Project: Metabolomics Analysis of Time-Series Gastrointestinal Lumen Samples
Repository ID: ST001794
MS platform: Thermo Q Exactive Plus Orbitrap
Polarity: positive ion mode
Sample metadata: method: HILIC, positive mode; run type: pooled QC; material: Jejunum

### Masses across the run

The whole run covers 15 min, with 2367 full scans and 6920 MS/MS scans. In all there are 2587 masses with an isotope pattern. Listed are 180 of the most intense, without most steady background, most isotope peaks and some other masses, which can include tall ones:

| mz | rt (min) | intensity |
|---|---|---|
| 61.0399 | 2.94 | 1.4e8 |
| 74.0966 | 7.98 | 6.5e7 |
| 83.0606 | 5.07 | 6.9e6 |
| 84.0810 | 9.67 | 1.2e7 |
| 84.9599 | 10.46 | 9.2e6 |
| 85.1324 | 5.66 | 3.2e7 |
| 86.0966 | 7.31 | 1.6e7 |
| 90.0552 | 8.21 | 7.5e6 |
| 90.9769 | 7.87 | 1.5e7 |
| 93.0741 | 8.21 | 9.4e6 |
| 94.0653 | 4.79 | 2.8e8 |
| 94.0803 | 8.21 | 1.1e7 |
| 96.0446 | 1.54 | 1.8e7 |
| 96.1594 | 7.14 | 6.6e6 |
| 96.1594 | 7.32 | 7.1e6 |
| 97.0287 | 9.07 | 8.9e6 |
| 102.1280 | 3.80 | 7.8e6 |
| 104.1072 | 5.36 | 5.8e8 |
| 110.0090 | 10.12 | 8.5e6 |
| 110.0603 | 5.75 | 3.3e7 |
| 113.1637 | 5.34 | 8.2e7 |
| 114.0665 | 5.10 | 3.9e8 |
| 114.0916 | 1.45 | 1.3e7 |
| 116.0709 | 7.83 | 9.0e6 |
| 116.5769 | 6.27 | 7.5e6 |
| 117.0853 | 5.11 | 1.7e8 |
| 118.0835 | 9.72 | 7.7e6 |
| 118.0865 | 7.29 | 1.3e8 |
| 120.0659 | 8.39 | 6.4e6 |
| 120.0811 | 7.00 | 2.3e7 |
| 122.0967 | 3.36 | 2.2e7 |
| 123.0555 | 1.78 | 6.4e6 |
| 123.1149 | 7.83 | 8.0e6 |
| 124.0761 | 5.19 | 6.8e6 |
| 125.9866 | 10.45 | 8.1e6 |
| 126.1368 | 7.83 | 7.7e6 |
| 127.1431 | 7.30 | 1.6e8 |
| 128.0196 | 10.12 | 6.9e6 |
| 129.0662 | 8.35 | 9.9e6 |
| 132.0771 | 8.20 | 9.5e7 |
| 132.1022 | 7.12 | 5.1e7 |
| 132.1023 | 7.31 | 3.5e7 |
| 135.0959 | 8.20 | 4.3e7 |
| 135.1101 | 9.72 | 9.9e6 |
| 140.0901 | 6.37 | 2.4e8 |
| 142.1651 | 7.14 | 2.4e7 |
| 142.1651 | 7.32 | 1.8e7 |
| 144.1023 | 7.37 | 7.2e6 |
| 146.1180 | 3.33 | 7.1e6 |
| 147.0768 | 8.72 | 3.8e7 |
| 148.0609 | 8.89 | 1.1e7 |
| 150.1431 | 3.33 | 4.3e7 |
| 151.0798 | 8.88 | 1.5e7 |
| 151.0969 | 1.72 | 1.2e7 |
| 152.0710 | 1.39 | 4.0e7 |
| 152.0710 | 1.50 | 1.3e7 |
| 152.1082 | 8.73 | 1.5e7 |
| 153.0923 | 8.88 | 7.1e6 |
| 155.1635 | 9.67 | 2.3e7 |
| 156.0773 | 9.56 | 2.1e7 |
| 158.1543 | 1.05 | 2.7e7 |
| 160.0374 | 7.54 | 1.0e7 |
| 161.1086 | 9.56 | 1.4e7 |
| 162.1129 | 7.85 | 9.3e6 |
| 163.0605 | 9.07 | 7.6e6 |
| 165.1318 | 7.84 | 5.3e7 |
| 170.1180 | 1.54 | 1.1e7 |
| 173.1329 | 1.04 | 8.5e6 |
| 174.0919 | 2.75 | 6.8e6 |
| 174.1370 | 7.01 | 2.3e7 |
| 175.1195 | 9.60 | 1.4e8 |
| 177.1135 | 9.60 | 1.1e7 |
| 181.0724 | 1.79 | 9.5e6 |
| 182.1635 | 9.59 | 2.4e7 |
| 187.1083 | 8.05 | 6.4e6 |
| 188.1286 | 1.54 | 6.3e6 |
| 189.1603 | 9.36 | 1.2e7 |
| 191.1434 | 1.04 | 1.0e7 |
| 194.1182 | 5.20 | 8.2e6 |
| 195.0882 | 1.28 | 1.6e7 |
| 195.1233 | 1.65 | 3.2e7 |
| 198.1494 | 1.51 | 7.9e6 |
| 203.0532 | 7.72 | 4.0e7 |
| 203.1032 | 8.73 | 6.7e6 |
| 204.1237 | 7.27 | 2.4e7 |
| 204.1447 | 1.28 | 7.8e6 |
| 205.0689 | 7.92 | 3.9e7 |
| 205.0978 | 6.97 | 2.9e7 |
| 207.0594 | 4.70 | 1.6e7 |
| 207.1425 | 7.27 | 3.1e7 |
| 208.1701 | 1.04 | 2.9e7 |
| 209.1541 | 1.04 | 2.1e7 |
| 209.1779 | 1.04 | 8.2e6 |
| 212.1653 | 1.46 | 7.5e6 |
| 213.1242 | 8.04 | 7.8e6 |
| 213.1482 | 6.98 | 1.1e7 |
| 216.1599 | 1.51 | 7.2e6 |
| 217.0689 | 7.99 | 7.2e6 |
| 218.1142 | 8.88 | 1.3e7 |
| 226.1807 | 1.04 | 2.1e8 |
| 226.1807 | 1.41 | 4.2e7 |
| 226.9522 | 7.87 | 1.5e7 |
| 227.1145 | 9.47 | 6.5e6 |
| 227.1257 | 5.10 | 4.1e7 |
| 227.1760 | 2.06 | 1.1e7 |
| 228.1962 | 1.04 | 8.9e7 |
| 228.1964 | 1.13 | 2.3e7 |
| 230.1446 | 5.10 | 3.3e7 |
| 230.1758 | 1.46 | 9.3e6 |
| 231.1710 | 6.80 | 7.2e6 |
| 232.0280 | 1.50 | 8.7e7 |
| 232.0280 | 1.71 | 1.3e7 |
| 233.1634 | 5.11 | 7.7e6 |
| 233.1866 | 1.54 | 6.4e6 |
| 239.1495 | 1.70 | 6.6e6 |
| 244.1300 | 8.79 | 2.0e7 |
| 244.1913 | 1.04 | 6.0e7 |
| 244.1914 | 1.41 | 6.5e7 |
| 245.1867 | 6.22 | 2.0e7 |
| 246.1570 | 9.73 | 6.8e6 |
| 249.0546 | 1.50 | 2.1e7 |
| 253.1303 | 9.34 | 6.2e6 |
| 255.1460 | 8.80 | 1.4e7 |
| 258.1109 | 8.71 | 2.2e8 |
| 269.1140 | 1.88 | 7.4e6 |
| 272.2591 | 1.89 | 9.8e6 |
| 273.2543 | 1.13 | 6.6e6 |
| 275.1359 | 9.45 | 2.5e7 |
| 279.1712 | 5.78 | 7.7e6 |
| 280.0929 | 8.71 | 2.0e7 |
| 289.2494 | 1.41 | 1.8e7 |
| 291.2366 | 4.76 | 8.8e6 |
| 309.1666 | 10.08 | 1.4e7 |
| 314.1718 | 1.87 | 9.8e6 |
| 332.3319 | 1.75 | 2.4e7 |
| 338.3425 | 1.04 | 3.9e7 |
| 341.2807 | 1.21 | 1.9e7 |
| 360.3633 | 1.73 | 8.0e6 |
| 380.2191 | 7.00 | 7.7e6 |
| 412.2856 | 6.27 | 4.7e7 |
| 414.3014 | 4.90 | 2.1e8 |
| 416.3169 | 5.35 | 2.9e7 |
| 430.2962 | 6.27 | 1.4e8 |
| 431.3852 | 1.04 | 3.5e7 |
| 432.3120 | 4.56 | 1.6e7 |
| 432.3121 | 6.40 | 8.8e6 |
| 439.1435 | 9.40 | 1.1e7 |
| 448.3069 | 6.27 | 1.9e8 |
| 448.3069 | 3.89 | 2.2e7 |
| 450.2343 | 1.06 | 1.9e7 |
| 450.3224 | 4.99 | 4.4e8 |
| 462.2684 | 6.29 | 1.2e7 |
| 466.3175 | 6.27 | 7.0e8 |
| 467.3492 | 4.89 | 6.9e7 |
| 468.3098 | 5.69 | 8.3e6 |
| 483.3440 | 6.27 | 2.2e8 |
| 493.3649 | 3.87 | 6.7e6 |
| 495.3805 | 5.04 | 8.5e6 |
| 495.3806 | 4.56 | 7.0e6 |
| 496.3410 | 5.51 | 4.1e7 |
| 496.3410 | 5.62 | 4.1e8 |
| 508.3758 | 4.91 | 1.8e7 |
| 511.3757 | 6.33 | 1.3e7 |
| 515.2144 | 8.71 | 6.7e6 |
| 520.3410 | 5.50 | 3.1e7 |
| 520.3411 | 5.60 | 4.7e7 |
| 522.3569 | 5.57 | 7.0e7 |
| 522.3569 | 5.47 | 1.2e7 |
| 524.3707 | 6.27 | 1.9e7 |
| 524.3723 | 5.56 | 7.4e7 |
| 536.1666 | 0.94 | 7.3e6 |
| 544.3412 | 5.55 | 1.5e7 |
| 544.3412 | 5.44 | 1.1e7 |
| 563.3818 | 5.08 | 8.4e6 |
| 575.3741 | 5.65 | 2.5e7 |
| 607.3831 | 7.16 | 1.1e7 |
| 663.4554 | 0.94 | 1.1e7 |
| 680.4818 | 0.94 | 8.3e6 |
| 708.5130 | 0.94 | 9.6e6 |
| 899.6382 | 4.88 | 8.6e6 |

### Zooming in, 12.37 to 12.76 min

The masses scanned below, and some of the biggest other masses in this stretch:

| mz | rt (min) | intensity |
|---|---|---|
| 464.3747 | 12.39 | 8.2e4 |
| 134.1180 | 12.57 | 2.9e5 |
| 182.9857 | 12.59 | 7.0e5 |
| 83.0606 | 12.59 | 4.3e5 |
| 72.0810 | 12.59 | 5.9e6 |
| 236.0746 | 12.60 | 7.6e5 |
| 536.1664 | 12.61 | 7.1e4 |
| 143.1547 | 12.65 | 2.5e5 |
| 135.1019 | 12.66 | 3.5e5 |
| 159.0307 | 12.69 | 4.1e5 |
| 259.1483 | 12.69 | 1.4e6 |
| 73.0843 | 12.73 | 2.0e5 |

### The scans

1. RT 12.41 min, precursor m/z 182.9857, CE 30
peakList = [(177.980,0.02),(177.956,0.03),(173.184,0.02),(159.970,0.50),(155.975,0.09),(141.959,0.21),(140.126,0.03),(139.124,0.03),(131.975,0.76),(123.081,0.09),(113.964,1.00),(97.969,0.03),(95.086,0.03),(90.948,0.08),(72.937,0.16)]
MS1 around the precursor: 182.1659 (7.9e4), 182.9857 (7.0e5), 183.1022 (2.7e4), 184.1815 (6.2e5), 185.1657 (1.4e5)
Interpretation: Reads as inorganic or metal-containing ion. Confidence 0.80.

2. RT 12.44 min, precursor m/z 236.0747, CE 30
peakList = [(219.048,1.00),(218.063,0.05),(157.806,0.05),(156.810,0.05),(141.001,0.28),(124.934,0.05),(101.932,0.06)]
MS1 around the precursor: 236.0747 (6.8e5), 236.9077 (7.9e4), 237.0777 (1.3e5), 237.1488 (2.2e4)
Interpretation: Best ion formula, uncertain: C12H14NO2S+. Confidence 0.82.
Peak assignments:
- 141.001 C6H5O2S+ (C6H9N lost)
- 219.048 C12H11O2S+ (NH3 lost)

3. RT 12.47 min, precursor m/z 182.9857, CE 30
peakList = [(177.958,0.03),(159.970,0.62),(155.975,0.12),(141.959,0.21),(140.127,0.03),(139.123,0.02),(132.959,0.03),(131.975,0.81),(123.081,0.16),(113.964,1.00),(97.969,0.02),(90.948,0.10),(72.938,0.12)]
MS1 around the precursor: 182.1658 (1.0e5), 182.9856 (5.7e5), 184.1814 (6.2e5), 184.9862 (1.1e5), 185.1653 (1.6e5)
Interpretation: Reads as inorganic or metal-containing ion. Confidence 0.80.

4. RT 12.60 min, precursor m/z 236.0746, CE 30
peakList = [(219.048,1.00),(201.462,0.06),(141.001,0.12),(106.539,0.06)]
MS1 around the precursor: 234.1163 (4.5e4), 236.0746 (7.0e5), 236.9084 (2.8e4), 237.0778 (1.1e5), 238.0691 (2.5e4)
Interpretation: [M+NH4]+ of C12H10O2S: Diphenylsulfone, O=S(=O)(c1ccccc1)c1ccccc1. Confidence 0.95. Class: Benzene and substituted derivatives.
Ranked candidates for C12H10O2S [M+NH4]+:
- Diphenylsulfone, O=S(=O)(c1ccccc1)c1ccccc1 (95%)
- none of these (5%)
Peak assignments:
- 141.001 C6H5O2S+ from *S(=O)(=O)c1ccccc1
- 219.048 C12H11O2S+ (NH3 lost)

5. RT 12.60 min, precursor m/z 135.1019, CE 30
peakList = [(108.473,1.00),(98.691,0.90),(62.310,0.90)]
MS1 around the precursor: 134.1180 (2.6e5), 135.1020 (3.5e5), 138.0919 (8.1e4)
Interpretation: Ion formula C6H15O3+; adduct and structure open. A better scan would help confirm this. Much of the strong signal is not assigned to this ion.

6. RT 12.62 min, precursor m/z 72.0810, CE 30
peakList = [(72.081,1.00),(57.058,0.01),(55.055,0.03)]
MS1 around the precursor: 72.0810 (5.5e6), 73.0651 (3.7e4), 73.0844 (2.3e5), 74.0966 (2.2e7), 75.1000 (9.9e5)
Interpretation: Ion formula C4H10N+; adduct and structure open. Confidence 1.00.
Peak assignments:
- 55.055 C4H7+ (NH3 lost)
- 72.081 precursor

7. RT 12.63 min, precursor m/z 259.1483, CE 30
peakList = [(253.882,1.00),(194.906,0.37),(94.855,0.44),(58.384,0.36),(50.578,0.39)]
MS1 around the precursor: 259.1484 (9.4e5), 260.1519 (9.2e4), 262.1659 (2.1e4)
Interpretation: Reads as inorganic or metal-containing ion. A better scan would help confirm this. Confidence 0.78.

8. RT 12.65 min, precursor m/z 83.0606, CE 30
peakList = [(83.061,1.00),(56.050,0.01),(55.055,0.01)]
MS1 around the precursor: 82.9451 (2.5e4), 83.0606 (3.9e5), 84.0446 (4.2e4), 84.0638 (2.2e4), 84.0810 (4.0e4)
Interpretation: Likely formula C4H6N2 ([M+H]+, ion C4H7N2+). Confidence 0.93.
Ranked candidates for C4H6N2 [M+H]+:
- Fomepizole, Cc1cn[nH]c1 (35%)
- 4-methylimidazole, Cc1cnc[nH]1 (5%)
- N-methylpyrazole, Cn1cccn1 (4%)
- 5-methyl-1H-pyrazole, Cc1ccn[nH]1 (3%)
- 1-Methylimidazole, Cn1ccnc1 (3%)
- none of these (50%)
Peak assignments:
- 56.050 C3H6N+ (HCN lost)
- 83.061 precursor

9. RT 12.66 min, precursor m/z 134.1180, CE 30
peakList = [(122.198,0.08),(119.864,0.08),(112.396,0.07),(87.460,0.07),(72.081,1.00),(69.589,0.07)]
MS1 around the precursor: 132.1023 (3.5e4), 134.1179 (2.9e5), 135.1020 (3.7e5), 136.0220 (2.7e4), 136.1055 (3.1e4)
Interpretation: Likely formula C6H15NO2 ([M+H]+, ion C6H16NO2+). A better scan would help confirm this. Confidence 0.84.
Peak assignments:
- 72.081 C4H10N+ (C2H6O2 lost)

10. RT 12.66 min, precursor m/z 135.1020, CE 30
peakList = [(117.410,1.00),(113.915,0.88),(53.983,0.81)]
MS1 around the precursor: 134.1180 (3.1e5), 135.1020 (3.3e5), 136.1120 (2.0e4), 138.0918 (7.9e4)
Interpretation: Ion formula C6H15O3+; adduct and structure open. A better scan would help confirm this. Much of the strong signal is not assigned to this ion.

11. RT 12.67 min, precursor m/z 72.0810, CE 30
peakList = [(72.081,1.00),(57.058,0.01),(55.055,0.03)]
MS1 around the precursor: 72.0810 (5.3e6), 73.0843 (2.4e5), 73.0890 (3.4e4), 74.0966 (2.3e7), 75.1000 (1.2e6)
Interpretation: Likely formula C4H9N ([M+H]+, ion C4H10N+). Confidence 0.92.
Ranked candidates:
- Pyrrolidine, C1CCNC1 as [M+H]+ (25%)
- 1-amino-2-methylpropan-2-ol, CC(C)(O)CN as [M+H-H2O]+ (5%)
- none of these (70%)
Peak assignments:
- 55.055 C4H7+ (NH3 lost)
- 72.081 precursor

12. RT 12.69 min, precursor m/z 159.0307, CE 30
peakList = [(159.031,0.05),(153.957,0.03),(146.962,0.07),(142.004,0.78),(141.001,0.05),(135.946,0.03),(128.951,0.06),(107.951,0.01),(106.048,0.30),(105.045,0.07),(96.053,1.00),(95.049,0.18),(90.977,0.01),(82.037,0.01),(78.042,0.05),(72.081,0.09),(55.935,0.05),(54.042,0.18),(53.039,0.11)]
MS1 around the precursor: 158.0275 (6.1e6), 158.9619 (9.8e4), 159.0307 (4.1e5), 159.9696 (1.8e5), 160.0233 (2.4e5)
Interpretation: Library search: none. No formula scored well. Precursor loses NH3 to 142.004. By mass alone: 95.049 C6H7O+, 53.039 C4H5+.

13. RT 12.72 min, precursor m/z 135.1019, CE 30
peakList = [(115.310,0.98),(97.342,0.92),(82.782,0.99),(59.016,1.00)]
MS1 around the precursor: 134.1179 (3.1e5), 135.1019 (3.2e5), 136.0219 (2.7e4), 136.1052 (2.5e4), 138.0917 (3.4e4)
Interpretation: Ion formula C6H15O3+; adduct and structure open. A better scan would help confirm this. Much of the strong signal is not assigned to this ion.

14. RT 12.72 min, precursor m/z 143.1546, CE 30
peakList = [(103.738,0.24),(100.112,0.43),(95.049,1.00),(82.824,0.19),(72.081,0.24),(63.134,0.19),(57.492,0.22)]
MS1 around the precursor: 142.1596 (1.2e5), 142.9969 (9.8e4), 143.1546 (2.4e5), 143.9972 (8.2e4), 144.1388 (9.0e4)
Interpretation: Ion formula C8H19N2+; adduct and structure open. Much of the strong signal is not assigned to this ion.

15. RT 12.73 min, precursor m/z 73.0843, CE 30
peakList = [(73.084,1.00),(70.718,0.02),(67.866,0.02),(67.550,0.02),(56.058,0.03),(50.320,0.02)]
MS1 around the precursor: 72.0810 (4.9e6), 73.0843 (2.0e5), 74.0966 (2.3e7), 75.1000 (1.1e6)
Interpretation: Ion formula C4H10N+; adduct and structure open. What was isolated is the M+1 isotope of that ion.

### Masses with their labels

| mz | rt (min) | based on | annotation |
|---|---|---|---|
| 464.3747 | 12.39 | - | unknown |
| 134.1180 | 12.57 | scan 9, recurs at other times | probably C6H15NO2 [M+H]+ (perhaps background, or a peak's tail) |
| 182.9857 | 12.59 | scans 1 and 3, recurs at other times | probably an inorganic or metal-containing ion (perhaps background, or a peak's tail) |
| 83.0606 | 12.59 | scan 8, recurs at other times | probably C4H6N2 [M+H]+ (perhaps background, or a peak's tail) |
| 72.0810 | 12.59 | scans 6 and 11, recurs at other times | probably C4H9N [M+H]+ (perhaps background, or a peak's tail) |
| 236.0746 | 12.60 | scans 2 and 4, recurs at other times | Diphenylsulfone, C12H10O2S [M+NH4]+, usually a lab contaminant (perhaps background, or a peak's tail) |
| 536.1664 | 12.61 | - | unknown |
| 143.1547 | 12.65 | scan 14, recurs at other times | probably C8H19N2+ (the spectrum may be mixed) (perhaps background, or a peak's tail) |
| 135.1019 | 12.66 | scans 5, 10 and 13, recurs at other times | probably C6H15O3+ (the spectrum may be mixed) (perhaps background, or a peak's tail) |
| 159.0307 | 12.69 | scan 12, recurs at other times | unknown (perhaps background, or a peak's tail) |
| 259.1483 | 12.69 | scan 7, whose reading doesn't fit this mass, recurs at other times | unknown (perhaps background, or a peak's tail) |
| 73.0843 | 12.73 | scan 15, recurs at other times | perhaps an isotope peak of C4H10N+ (perhaps background, or a peak's tail) |